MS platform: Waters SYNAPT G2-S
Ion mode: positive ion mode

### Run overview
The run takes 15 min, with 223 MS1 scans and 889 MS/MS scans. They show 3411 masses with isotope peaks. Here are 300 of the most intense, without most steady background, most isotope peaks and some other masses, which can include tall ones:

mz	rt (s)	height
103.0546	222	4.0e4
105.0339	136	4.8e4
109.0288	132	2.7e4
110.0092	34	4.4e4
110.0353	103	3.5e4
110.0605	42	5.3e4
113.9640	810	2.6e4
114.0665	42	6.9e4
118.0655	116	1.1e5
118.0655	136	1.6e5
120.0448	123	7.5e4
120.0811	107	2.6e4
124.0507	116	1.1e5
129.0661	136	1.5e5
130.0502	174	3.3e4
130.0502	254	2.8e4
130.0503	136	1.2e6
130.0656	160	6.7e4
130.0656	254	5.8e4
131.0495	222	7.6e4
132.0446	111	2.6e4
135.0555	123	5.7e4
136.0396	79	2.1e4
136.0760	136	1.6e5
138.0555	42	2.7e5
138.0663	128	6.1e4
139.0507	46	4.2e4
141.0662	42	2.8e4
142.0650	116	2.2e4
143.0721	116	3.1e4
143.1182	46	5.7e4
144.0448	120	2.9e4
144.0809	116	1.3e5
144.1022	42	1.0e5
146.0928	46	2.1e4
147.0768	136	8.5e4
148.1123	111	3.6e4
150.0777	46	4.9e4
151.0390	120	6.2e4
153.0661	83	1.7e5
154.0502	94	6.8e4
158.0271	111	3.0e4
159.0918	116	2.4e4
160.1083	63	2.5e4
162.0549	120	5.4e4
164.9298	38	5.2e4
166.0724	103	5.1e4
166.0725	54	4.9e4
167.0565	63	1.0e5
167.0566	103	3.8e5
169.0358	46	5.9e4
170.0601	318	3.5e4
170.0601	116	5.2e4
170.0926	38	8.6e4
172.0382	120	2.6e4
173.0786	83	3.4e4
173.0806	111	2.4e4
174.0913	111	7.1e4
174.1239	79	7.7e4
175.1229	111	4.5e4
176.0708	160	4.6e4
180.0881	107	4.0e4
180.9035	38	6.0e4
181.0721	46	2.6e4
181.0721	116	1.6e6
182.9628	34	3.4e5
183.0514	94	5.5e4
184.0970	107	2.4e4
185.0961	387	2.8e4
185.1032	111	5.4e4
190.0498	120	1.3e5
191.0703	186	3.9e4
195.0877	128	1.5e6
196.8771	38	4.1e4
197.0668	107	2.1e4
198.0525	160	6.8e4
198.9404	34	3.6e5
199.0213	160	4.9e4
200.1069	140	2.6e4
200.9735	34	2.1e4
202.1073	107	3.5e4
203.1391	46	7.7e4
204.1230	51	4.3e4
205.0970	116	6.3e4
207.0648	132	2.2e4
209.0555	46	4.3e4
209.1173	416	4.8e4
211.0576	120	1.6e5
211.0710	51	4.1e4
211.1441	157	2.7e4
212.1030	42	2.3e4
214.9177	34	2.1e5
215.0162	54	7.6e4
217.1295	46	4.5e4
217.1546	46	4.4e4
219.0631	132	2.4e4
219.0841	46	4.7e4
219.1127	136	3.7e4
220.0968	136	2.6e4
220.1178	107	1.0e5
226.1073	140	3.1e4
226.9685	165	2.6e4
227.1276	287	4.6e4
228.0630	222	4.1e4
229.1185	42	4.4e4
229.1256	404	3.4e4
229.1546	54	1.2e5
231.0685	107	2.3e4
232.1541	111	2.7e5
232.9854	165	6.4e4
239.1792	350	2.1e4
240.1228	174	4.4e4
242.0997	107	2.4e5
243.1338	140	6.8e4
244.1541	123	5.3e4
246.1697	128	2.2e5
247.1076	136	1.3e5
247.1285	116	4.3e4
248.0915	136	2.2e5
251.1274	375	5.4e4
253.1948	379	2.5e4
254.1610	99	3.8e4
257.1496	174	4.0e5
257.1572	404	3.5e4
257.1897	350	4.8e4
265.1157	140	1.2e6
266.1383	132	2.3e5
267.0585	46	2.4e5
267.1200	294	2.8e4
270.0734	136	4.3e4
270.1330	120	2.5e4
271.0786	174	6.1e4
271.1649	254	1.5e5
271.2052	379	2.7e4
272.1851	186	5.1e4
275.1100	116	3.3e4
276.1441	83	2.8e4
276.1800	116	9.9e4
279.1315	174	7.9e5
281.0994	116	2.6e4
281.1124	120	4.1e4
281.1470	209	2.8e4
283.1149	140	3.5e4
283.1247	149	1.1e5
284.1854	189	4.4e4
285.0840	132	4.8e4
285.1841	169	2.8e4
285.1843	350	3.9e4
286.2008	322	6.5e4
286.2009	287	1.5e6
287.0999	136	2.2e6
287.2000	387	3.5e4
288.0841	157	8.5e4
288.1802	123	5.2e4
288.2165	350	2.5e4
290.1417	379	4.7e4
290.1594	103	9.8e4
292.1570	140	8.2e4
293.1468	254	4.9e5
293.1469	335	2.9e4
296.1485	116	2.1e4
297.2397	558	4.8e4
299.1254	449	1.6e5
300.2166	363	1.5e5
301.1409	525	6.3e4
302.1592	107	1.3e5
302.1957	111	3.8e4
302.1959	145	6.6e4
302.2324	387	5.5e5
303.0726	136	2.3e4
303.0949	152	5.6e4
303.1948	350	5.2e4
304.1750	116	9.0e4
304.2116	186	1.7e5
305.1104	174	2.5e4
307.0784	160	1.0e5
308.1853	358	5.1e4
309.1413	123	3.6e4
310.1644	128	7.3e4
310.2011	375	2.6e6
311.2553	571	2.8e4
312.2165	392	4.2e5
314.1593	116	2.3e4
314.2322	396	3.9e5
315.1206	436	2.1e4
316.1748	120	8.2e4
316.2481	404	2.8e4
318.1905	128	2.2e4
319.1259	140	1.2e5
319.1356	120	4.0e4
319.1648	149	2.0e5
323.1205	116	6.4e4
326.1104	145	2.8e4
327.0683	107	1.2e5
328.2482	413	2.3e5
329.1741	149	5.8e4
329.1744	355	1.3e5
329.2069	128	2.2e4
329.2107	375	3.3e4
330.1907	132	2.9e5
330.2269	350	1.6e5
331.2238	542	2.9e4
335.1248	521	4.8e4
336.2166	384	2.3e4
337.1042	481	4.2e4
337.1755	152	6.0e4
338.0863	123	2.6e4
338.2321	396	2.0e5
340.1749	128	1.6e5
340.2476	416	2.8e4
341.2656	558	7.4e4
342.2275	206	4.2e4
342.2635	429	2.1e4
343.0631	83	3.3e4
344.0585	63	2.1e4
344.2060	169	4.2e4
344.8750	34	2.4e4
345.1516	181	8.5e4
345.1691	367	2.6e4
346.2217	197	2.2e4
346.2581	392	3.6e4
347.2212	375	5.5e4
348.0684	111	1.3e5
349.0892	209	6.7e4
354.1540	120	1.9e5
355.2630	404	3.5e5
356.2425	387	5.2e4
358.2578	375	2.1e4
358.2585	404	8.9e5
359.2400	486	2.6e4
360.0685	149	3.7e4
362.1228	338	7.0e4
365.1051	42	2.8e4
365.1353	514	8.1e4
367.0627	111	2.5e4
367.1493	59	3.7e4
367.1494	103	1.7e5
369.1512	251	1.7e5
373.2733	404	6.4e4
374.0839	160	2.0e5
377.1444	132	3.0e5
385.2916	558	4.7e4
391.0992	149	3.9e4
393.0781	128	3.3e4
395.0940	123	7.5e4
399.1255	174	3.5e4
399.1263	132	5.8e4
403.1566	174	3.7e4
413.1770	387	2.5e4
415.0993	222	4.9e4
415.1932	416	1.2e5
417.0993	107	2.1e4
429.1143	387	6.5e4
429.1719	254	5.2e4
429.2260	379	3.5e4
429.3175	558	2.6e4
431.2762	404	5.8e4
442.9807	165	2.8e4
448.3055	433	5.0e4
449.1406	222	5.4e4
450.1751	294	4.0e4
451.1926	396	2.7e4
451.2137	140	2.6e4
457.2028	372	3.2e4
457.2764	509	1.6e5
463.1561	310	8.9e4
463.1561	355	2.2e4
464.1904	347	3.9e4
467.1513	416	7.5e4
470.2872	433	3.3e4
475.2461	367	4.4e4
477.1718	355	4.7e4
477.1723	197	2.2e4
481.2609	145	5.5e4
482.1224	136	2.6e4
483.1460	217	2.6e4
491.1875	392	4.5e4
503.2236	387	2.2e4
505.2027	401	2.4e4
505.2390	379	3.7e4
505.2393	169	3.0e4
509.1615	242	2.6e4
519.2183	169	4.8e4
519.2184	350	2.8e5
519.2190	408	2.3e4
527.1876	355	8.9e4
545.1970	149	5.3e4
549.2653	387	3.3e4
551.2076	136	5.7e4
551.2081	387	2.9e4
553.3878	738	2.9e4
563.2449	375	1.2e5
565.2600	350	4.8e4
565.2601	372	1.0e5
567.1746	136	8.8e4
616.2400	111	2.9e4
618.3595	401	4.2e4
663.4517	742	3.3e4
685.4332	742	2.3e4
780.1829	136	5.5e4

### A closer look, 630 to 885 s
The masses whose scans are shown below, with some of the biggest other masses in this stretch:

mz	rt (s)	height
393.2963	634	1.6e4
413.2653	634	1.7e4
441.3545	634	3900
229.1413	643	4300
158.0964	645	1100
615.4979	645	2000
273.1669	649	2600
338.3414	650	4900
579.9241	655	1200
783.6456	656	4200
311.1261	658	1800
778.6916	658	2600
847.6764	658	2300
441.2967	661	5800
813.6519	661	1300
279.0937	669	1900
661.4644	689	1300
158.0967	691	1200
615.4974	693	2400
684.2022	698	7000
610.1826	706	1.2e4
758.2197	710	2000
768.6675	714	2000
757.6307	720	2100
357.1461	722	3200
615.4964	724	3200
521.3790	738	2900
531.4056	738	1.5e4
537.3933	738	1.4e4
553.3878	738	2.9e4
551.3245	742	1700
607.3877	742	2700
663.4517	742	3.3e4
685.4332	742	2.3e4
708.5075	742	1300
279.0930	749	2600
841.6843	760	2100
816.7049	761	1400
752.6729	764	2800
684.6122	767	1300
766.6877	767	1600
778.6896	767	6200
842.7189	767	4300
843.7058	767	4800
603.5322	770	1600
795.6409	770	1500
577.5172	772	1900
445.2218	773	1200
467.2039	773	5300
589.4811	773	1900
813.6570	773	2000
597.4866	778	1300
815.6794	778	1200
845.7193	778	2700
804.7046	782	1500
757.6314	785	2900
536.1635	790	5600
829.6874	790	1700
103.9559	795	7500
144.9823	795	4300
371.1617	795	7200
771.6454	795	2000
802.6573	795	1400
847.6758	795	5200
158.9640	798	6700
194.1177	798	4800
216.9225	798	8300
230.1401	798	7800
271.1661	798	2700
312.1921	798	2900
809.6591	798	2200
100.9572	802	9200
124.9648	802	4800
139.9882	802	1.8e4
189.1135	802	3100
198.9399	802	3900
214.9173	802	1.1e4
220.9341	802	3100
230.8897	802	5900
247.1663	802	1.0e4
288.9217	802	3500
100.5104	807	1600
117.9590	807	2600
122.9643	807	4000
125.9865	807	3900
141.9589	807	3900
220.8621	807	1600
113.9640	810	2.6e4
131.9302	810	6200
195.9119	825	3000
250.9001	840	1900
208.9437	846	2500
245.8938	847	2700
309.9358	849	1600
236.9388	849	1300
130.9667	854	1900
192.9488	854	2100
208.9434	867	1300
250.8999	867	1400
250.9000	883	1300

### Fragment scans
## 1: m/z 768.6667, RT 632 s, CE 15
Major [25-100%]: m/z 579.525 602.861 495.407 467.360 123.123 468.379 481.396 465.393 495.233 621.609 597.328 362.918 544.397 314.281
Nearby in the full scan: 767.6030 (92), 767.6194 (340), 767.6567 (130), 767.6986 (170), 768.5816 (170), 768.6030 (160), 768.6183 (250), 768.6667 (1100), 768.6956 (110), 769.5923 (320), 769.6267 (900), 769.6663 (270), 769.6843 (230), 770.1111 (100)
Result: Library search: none. No confident formula. The spectrum may be mixed.

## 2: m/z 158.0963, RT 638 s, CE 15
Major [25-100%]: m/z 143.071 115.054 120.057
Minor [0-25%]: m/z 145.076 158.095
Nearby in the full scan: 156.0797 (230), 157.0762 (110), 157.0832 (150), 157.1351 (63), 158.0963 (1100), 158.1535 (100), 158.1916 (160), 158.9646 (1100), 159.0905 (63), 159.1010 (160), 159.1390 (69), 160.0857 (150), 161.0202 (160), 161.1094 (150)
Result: Best ion formula, uncertain: C11H12N+. Much of the strong signal is not assigned to this ion.

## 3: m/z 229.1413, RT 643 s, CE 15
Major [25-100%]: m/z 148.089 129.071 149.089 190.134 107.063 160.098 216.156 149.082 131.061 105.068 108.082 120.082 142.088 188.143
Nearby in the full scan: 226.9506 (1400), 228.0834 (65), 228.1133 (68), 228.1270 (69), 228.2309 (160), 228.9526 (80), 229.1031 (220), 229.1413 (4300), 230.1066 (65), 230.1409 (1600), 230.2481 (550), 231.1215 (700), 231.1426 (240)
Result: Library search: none. No confident formula. Small ions: 120.082 C8H10N+. Commonly read as 120.082 (phenylalanine immonium), though other structures fit.

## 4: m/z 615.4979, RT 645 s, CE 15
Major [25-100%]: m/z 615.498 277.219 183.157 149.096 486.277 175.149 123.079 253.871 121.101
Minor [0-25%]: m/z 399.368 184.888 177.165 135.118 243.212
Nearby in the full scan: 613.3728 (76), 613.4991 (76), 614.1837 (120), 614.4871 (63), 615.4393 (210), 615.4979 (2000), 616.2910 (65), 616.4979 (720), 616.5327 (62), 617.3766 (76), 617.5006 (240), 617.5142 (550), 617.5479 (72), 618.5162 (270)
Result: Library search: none. No confident formula. Small ions: 135.118 C10H15+.

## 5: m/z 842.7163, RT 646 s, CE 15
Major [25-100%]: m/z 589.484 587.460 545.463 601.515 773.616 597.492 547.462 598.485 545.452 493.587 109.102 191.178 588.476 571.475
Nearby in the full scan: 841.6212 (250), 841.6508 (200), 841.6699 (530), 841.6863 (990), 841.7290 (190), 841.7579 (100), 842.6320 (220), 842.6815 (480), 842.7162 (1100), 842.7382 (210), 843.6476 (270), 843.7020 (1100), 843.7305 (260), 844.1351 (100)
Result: Best ion formula, uncertain: C53H96NO6+. The spectrum may be mixed.
Peak assignments:
  109.102: C8H13+
  191.178: C14H23+
  545.452: C35H61O4+
  571.475: C37H63O4+
  589.484: C37H65O5+
  597.492: C39H65O4+
  598.485: C38H64NO4+
  601.515: C39H69O4+

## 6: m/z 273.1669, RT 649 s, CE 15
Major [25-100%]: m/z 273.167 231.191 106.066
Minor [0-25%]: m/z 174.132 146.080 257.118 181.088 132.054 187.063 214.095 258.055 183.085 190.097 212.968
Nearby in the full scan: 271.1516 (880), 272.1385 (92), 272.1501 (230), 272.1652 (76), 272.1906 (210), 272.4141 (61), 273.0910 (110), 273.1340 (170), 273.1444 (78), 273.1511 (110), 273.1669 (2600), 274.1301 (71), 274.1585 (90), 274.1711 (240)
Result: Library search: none. No confident formula. Losses from the precursor: C3H9N to 214.095. Small ions: 106.066 C7H8N+.

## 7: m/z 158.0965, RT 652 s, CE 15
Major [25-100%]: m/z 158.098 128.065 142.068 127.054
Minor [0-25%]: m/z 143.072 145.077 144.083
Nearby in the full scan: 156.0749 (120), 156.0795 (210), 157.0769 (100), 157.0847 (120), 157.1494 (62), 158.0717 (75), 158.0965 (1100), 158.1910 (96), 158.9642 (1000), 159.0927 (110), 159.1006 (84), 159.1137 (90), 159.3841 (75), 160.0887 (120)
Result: Best ion formula, uncertain: C11H12N+. May be an in-source fragment.

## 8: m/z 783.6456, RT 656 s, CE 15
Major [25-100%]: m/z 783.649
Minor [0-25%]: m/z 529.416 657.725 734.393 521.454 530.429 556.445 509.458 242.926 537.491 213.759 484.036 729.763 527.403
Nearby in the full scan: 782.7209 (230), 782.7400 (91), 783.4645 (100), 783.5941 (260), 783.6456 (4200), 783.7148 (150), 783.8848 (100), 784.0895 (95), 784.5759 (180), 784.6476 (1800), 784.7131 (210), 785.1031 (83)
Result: Best ion formula, uncertain: C48H88NaO6+. This ion alone may not settle the call.

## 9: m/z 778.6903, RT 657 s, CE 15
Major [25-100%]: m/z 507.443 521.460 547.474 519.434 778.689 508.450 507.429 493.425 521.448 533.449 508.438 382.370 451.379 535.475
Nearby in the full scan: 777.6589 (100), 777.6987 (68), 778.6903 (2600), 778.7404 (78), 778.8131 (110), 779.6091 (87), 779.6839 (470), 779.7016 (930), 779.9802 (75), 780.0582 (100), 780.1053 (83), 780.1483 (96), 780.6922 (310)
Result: Best ion formula, uncertain: C48H92NO6+.
Peak assignments:
  382.370: C24H48NO2+
  451.379: C28H51O4+
  493.425: C31H57O4+
  507.443: C32H59O4+
  508.438: C31H58NO4+
  521.460: C33H61O4+
  535.475: C34H63O4+
  547.474: C35H63O4+
  778.689: C48H92NO6+ precursor

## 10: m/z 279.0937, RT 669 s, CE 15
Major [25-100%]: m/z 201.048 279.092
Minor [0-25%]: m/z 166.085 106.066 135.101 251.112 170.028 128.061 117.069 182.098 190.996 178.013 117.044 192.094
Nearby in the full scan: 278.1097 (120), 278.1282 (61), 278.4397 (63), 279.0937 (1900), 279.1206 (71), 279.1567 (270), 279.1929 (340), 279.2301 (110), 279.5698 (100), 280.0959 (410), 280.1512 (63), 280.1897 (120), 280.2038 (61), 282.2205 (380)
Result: Composition C18H16OP+; not identified further. Much of the strong signal is not assigned to this ion.

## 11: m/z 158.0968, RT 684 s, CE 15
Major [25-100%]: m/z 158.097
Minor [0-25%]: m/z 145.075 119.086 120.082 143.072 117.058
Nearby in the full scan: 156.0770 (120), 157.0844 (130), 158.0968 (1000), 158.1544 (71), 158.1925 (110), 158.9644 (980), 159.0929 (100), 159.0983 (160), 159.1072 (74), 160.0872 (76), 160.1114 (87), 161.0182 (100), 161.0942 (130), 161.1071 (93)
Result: Best ion formula, uncertain: C11H12N+.
Possible structures for C11H11N [M+H]+ (probability):
  9-methyl-1H-1-benzazepine, Cc1cccc2c1NC=CC=C2 0.14
  4-methyl-7H-cyclohepta[c]pyridine, Cc1cncc2c1C=CCC=C2 0.04
  3-methyl-7H-cyclohepta[c]pyridine, Cc1cc2c(cn1)C=CCC=C2 0.04
  not listed 0.78
Peak assignments:
  119.086: C9H11+ loss of C2HN
  120.082: C8H10N+ loss of C3H2
  158.097: C11H12N+ precursor

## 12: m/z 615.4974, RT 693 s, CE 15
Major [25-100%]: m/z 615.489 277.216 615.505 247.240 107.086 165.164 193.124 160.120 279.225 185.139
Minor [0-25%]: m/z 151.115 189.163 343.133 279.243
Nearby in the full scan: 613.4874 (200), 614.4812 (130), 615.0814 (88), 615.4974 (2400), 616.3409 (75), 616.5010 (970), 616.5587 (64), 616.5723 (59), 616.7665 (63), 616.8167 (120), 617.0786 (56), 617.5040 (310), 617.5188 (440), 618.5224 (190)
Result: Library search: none. No confident formula. Small ions: 165.164 C12H21+, 107.086 C8H11+.

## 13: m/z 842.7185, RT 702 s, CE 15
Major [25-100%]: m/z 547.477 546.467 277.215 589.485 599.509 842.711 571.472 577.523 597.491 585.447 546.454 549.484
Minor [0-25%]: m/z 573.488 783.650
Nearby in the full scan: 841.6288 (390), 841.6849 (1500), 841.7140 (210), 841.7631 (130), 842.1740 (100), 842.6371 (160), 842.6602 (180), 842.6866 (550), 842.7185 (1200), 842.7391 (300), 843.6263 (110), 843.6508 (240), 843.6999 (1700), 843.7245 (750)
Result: Best ion formula, uncertain: C53H96NO6+. Class: Glycerolipids. The spectrum may be mixed.
Peak assignments:
  277.215: C18H29O2+
  546.454: C34H60NO4+
  547.477: C35H63O4+
  571.472: C37H63O4+
  573.488: C37H65O4+
  585.447: C37H61O5+
  589.485: C37H65O5+
  597.491: C39H65O4+
  599.509: C39H67O4+
  783.650: C50H87O6+ loss of C3H9N

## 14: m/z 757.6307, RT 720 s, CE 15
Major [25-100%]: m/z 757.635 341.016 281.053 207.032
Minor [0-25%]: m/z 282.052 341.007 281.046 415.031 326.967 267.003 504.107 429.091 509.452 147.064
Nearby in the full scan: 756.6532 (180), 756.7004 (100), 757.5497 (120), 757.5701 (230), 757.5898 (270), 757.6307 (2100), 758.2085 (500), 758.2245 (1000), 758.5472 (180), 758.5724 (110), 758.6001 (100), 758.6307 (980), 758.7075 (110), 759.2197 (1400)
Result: Best ion formula, uncertain: C46H86NaO6+. This ion alone may not settle the call. The spectrum may be mixed.

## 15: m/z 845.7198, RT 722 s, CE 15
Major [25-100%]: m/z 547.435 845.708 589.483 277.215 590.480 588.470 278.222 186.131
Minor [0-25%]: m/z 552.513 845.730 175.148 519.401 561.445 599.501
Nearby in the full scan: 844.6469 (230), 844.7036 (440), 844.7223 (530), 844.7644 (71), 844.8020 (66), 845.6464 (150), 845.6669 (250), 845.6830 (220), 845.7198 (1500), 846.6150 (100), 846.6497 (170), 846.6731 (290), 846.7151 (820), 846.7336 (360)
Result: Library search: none. No confident formula.

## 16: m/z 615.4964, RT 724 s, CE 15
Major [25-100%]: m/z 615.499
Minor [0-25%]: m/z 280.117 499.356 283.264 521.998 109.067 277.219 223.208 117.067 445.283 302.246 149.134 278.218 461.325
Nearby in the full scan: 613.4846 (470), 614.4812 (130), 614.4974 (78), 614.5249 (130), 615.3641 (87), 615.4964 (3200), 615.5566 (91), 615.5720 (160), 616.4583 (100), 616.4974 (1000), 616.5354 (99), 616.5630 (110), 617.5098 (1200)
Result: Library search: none. No confident formula. Small ions: 149.134 C11H17+.

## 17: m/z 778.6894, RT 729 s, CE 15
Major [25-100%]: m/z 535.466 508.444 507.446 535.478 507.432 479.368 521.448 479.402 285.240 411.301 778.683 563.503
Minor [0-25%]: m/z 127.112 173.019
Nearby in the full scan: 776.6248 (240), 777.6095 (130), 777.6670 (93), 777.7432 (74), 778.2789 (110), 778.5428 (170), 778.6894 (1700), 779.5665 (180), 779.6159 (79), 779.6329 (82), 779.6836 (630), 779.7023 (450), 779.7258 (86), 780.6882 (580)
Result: The ion is best explained as C48H92NO6+.
Peak assignments:
  127.112: C8H15O+
  507.446: C32H59O4+
  563.503: C36H67O4+

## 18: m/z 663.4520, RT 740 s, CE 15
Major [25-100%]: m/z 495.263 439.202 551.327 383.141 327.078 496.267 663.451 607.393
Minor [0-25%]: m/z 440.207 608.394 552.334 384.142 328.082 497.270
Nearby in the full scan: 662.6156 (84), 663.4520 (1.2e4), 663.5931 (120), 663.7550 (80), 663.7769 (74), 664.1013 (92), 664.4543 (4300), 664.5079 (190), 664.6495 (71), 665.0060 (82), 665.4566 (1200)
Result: C42H63O4P, seen as [M+H]+. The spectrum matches Tris(2,4-di-tert-butylphenyl)phosphate, CC(C)(C)c1ccc(OP(=O)(Oc2ccc(C(C)(C)C)cc2C(C)(C)C)Oc2ccc(C(C)(C)C)cc2C(C)(C)C)c(C(C)(C)C)c1 (MSI level 2).
Peak assignments:
  383.141: C22H24O4P+
  439.202: C26H32O4P+
  495.263: C30H40O4P+ loss of C12H24
  551.327: C34H48O4P+ loss of C8H16
  607.393: C38H56O4P+ loss of C4H8
  663.451: C42H64O4P+ precursor

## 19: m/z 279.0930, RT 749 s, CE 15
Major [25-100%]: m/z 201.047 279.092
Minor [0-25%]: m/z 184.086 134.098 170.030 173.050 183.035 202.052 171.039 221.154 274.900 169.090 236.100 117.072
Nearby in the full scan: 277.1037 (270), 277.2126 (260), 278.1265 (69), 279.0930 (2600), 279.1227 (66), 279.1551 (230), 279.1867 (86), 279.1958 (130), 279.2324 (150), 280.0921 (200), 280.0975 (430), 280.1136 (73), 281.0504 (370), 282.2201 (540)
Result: C18H15OP, seen as [M+H]+; assigned to Triphenylphosphine oxide, O=P(c1ccccc1)(c1ccccc1)c1ccccc1.
Possible structures for C18H15OP [M+H]+ (probability):
  Triphenylphosphine oxide, O=P(c1ccccc1)(c1ccccc1)c1ccccc1 1.00
  not listed 0.00
Peak assignments:
  201.047: C12H10OP+ from *P(=O)(c1ccccc1)c1ccccc1
  279.092: C18H16OP+ precursor

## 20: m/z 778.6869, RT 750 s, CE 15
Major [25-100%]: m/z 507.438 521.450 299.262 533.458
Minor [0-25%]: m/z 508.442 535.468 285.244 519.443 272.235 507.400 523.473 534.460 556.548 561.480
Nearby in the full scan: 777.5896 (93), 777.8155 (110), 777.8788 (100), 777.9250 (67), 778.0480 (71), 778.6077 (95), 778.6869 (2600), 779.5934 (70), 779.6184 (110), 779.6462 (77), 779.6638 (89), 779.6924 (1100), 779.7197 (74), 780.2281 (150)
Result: Composition C48H92NO6+; not identified further.
Peak assignments:
  285.244: C17H33O3+
  507.438: C32H59O4+
  519.443: C33H59O4+
  523.473: C33H63O4+
  533.458: C34H61O4+
  535.468: C34H63O4+
  556.548: C38H70NO+

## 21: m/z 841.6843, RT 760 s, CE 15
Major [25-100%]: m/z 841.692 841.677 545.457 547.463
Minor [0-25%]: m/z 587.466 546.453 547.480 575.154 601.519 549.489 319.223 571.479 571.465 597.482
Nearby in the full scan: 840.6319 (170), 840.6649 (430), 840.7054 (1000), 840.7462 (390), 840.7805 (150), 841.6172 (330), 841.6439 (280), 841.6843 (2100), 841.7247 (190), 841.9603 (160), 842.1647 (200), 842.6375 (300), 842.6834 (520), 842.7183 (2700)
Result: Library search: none. No confident formula. The spectrum may be mixed.

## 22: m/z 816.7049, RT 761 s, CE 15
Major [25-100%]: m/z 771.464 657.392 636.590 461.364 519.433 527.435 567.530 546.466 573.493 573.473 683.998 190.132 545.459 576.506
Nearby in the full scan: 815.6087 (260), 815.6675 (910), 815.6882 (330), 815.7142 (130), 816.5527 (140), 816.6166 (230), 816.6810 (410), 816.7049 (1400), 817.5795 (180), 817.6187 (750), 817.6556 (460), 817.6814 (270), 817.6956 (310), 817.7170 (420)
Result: Best ion formula, uncertain: C51H94NO6+. The spectrum may be mixed.

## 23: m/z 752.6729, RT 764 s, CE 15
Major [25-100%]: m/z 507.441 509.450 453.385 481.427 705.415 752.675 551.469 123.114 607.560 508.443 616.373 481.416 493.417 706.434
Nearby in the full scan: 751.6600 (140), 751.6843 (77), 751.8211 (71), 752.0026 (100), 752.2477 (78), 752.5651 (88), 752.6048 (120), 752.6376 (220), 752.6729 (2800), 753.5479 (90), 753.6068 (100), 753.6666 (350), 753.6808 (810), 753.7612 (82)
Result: Best ion formula, uncertain: C46H90NO6+.

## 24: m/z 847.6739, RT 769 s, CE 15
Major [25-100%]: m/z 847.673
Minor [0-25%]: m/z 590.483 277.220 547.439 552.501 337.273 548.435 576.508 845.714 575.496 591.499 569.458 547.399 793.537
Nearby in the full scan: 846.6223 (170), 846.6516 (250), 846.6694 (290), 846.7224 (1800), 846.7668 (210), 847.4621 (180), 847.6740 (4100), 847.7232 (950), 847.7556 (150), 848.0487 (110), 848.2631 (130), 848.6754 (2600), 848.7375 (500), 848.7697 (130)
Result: Best ion formula, uncertain: C53H92NaO6+. This ion alone may not settle the call.

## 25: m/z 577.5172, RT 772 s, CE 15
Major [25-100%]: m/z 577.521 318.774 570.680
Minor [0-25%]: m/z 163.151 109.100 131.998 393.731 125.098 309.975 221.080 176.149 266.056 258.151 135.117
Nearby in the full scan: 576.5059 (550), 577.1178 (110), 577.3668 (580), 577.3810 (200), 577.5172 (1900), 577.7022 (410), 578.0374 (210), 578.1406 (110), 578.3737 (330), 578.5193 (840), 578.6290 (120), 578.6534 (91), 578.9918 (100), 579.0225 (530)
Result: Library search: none. No confident formula. Small ions: 135.117 C10H15+. The spectrum may be mixed.

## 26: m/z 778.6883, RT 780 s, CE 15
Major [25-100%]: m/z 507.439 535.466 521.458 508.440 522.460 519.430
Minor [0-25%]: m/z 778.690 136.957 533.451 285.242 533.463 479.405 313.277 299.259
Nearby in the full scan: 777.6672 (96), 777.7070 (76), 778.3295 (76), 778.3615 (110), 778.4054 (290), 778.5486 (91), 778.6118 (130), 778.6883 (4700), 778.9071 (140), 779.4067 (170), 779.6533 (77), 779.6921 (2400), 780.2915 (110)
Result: Best ion formula, uncertain: C48H92NO6+. Class: Glycerolipids.
Peak assignments:
  285.242: C17H33O3+
  299.259: C18H35O3+
  507.439: C32H59O4+
  521.458: C33H61O4+
  778.690: C48H92NO6+ precursor

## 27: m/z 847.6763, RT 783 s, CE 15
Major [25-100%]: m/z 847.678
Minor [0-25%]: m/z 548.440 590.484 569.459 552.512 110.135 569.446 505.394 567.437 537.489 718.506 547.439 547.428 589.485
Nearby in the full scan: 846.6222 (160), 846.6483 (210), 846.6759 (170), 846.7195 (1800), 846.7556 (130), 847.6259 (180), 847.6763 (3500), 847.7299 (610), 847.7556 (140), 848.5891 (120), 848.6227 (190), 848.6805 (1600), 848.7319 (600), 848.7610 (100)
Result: Best ion formula, uncertain: C53H92NaO6+. This ion alone may not settle the call.

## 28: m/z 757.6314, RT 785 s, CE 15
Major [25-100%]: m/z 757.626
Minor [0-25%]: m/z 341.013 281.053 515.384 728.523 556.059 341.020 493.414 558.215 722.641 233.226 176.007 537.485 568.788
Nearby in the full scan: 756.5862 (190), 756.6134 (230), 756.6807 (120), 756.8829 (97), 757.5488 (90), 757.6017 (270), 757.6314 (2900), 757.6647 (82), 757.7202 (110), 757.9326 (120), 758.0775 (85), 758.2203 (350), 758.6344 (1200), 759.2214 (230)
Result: Best ion formula, uncertain: C46H86NaO6+. This ion alone may not settle the call.

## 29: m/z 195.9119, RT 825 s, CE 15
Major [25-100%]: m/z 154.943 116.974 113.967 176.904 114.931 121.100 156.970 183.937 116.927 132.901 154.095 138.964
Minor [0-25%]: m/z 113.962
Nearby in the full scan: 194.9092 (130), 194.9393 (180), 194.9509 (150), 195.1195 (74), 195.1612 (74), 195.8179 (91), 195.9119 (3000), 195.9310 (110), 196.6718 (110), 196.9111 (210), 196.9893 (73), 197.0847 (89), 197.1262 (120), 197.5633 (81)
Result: Likely inorganic or metal-containing ion. This scan alone may not settle the call.

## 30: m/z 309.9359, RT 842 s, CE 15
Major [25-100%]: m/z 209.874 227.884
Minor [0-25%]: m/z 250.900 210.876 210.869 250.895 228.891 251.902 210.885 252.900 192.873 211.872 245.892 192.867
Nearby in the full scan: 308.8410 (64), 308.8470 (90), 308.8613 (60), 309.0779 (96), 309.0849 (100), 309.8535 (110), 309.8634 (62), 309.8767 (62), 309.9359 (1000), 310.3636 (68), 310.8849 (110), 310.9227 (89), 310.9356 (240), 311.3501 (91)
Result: Likely inorganic or metal-containing ion.

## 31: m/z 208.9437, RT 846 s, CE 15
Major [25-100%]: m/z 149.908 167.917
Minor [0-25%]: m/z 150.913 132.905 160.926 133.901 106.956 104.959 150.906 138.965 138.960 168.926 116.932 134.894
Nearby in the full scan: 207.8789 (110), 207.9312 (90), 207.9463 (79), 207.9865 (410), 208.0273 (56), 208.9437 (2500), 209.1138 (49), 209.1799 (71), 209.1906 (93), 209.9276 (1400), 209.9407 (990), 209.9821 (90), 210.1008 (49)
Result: Likely inorganic or metal-containing ion.

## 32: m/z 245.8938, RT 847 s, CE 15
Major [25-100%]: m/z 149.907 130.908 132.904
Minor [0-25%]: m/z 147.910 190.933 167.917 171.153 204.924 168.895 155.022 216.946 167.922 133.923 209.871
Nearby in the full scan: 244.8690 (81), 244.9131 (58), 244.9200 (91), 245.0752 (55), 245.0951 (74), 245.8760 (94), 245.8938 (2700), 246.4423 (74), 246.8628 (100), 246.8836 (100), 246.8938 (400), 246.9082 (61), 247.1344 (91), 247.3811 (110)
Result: Likely inorganic or metal-containing ion. This scan alone may not settle the call.

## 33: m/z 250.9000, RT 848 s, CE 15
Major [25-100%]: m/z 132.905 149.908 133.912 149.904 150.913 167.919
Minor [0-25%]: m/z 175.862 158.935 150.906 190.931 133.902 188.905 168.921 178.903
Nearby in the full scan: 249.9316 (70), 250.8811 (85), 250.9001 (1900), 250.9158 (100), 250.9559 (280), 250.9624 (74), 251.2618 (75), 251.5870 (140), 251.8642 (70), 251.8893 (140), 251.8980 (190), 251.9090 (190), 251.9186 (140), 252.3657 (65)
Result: Likely inorganic or metal-containing ion. This scan alone may not settle the call.

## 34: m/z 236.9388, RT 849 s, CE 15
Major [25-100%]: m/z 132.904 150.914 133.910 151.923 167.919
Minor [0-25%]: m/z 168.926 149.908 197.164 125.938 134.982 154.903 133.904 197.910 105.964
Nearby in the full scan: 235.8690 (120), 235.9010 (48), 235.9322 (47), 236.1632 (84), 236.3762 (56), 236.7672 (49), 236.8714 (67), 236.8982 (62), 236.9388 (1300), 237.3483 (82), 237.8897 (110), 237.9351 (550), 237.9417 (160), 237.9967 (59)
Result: Likely inorganic or metal-containing ion.

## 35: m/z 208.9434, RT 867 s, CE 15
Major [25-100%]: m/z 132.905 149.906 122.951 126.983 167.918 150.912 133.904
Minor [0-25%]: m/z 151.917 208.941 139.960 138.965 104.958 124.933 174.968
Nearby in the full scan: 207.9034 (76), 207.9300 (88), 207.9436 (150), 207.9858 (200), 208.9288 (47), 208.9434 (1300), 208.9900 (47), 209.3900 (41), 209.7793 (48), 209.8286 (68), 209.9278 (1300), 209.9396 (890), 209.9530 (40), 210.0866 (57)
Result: Likely inorganic or metal-containing ion. This scan alone may not settle the call.

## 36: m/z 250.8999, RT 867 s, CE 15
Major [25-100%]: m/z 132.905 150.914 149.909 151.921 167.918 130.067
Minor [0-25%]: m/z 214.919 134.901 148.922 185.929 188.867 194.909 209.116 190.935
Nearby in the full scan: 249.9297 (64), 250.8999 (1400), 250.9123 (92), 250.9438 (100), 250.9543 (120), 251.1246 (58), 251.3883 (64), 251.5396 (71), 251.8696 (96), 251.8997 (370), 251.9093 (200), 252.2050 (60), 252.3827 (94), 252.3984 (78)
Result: Likely inorganic or metal-containing ion. This scan alone may not settle the call.

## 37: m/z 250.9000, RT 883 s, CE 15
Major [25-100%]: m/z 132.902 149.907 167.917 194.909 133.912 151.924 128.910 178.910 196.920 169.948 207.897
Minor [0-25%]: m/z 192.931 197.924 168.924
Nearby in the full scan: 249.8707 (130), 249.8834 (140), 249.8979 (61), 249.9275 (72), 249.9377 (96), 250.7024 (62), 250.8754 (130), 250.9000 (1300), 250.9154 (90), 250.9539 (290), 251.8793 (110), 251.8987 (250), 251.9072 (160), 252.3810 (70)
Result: Likely inorganic or metal-containing ion. This scan alone may not settle the call. The spectrum may be mixed.

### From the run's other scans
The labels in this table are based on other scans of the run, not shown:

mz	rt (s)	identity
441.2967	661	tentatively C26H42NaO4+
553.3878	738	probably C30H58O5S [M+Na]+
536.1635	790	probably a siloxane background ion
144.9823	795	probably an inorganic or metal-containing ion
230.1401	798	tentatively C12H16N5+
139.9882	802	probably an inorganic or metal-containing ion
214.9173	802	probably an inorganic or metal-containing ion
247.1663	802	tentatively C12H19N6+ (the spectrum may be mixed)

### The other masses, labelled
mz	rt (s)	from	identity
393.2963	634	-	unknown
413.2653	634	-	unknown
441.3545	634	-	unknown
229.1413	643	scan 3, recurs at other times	unknown (perhaps background, or a peak's tail)
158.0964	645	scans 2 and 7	tentatively C11H12N+ (the spectrum may be mixed)
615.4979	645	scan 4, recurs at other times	unknown (perhaps background, or a peak's tail)
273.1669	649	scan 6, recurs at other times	unknown (perhaps background, or a peak's tail)
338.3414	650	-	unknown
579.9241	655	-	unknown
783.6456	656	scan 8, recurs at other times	tentatively C48H88NaO6+ (perhaps background, or a peak's tail)
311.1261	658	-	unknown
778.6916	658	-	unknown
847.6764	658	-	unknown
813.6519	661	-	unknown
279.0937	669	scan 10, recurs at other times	probably C18H16OP+ (the spectrum may be mixed) (perhaps background, or a peak's tail)
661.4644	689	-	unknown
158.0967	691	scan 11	tentatively C11H12N+
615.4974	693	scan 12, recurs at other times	unknown (perhaps background, or a peak's tail)
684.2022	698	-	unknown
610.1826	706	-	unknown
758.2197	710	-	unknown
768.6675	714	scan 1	unknown
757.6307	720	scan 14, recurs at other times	tentatively C46H86NaO6+ (the spectrum may be mixed) (perhaps background, or a peak's tail)
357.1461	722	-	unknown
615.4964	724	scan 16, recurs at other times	unknown (perhaps background, or a peak's tail)
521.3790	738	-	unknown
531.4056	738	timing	probably [M+H]+ of the molecule that gives 553.3878 (C30H58O5S)
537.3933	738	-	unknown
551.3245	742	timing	probably an in-source fragment of the molecule that gives 663.4517 (putatively Tris(2,4-di-tert-butylphenyl)phosphate), usually a lab contaminant
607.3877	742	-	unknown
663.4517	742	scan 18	putatively Tris(2,4-di-tert-butylphenyl)phosphate, C42H63O4P [M+H]+, usually a lab contaminant
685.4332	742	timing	probably [M+Na]+ of the molecule that gives 663.4517 (putatively Tris(2,4-di-tert-butylphenyl)phosphate), usually a lab contaminant
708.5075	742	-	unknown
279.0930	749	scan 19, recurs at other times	Triphenylphosphine oxide, C18H15OP [M+H]+, usually a lab contaminant (perhaps background, or a peak's tail)
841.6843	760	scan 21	unknown
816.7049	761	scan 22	tentatively C51H94NO6+ (the spectrum may be mixed)
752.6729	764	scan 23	tentatively C46H90NO6+
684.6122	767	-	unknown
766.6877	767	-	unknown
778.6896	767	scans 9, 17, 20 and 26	tentatively C48H92NO6+
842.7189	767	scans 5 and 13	tentatively C53H96NO6+ (the spectrum may be mixed)
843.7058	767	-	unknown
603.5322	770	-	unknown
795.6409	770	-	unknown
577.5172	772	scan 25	unknown
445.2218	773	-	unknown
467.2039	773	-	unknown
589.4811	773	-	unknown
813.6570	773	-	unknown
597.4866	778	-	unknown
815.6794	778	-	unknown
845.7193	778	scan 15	unknown
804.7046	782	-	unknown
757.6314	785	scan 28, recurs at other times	tentatively C46H86NaO6+ (perhaps background, or a peak's tail)
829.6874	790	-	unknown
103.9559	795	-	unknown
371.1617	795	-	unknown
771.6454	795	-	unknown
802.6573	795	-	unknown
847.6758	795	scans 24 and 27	tentatively C53H92NaO6+
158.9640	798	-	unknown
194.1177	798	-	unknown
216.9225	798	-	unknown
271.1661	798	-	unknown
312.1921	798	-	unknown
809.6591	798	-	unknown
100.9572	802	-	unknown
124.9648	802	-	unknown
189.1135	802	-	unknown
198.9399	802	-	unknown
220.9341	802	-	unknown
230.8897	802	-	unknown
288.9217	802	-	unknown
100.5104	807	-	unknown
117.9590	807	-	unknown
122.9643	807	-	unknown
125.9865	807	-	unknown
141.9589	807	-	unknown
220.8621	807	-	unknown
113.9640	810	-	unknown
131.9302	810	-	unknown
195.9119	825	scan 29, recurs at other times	probably an inorganic or metal-containing ion (perhaps background, or a peak's tail)
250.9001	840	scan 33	probably an inorganic or metal-containing ion
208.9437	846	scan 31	probably an inorganic or metal-containing ion
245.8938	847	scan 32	probably an inorganic or metal-containing ion
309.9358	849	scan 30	probably an inorganic or metal-containing ion
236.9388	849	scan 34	probably an inorganic or metal-containing ion
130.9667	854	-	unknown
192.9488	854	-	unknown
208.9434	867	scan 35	probably an inorganic or metal-containing ion
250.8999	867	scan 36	probably an inorganic or metal-containing ion
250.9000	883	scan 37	probably an inorganic or metal-containing ion

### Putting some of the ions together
- At 738 s, 2 masses probably come from one molecule, C30H58O5S: 553.3878 [M+Na]+ and 531.4056 [M+H]+.
- At 742 s, 3 masses probably come from one molecule, putatively Tris(2,4-di-tert-butylphenyl)phosphate (C42H63O4P), usually a lab contaminant: 663.4517 [M+H]+, 685.4332 [M+Na]+ and 551.3245 fragment.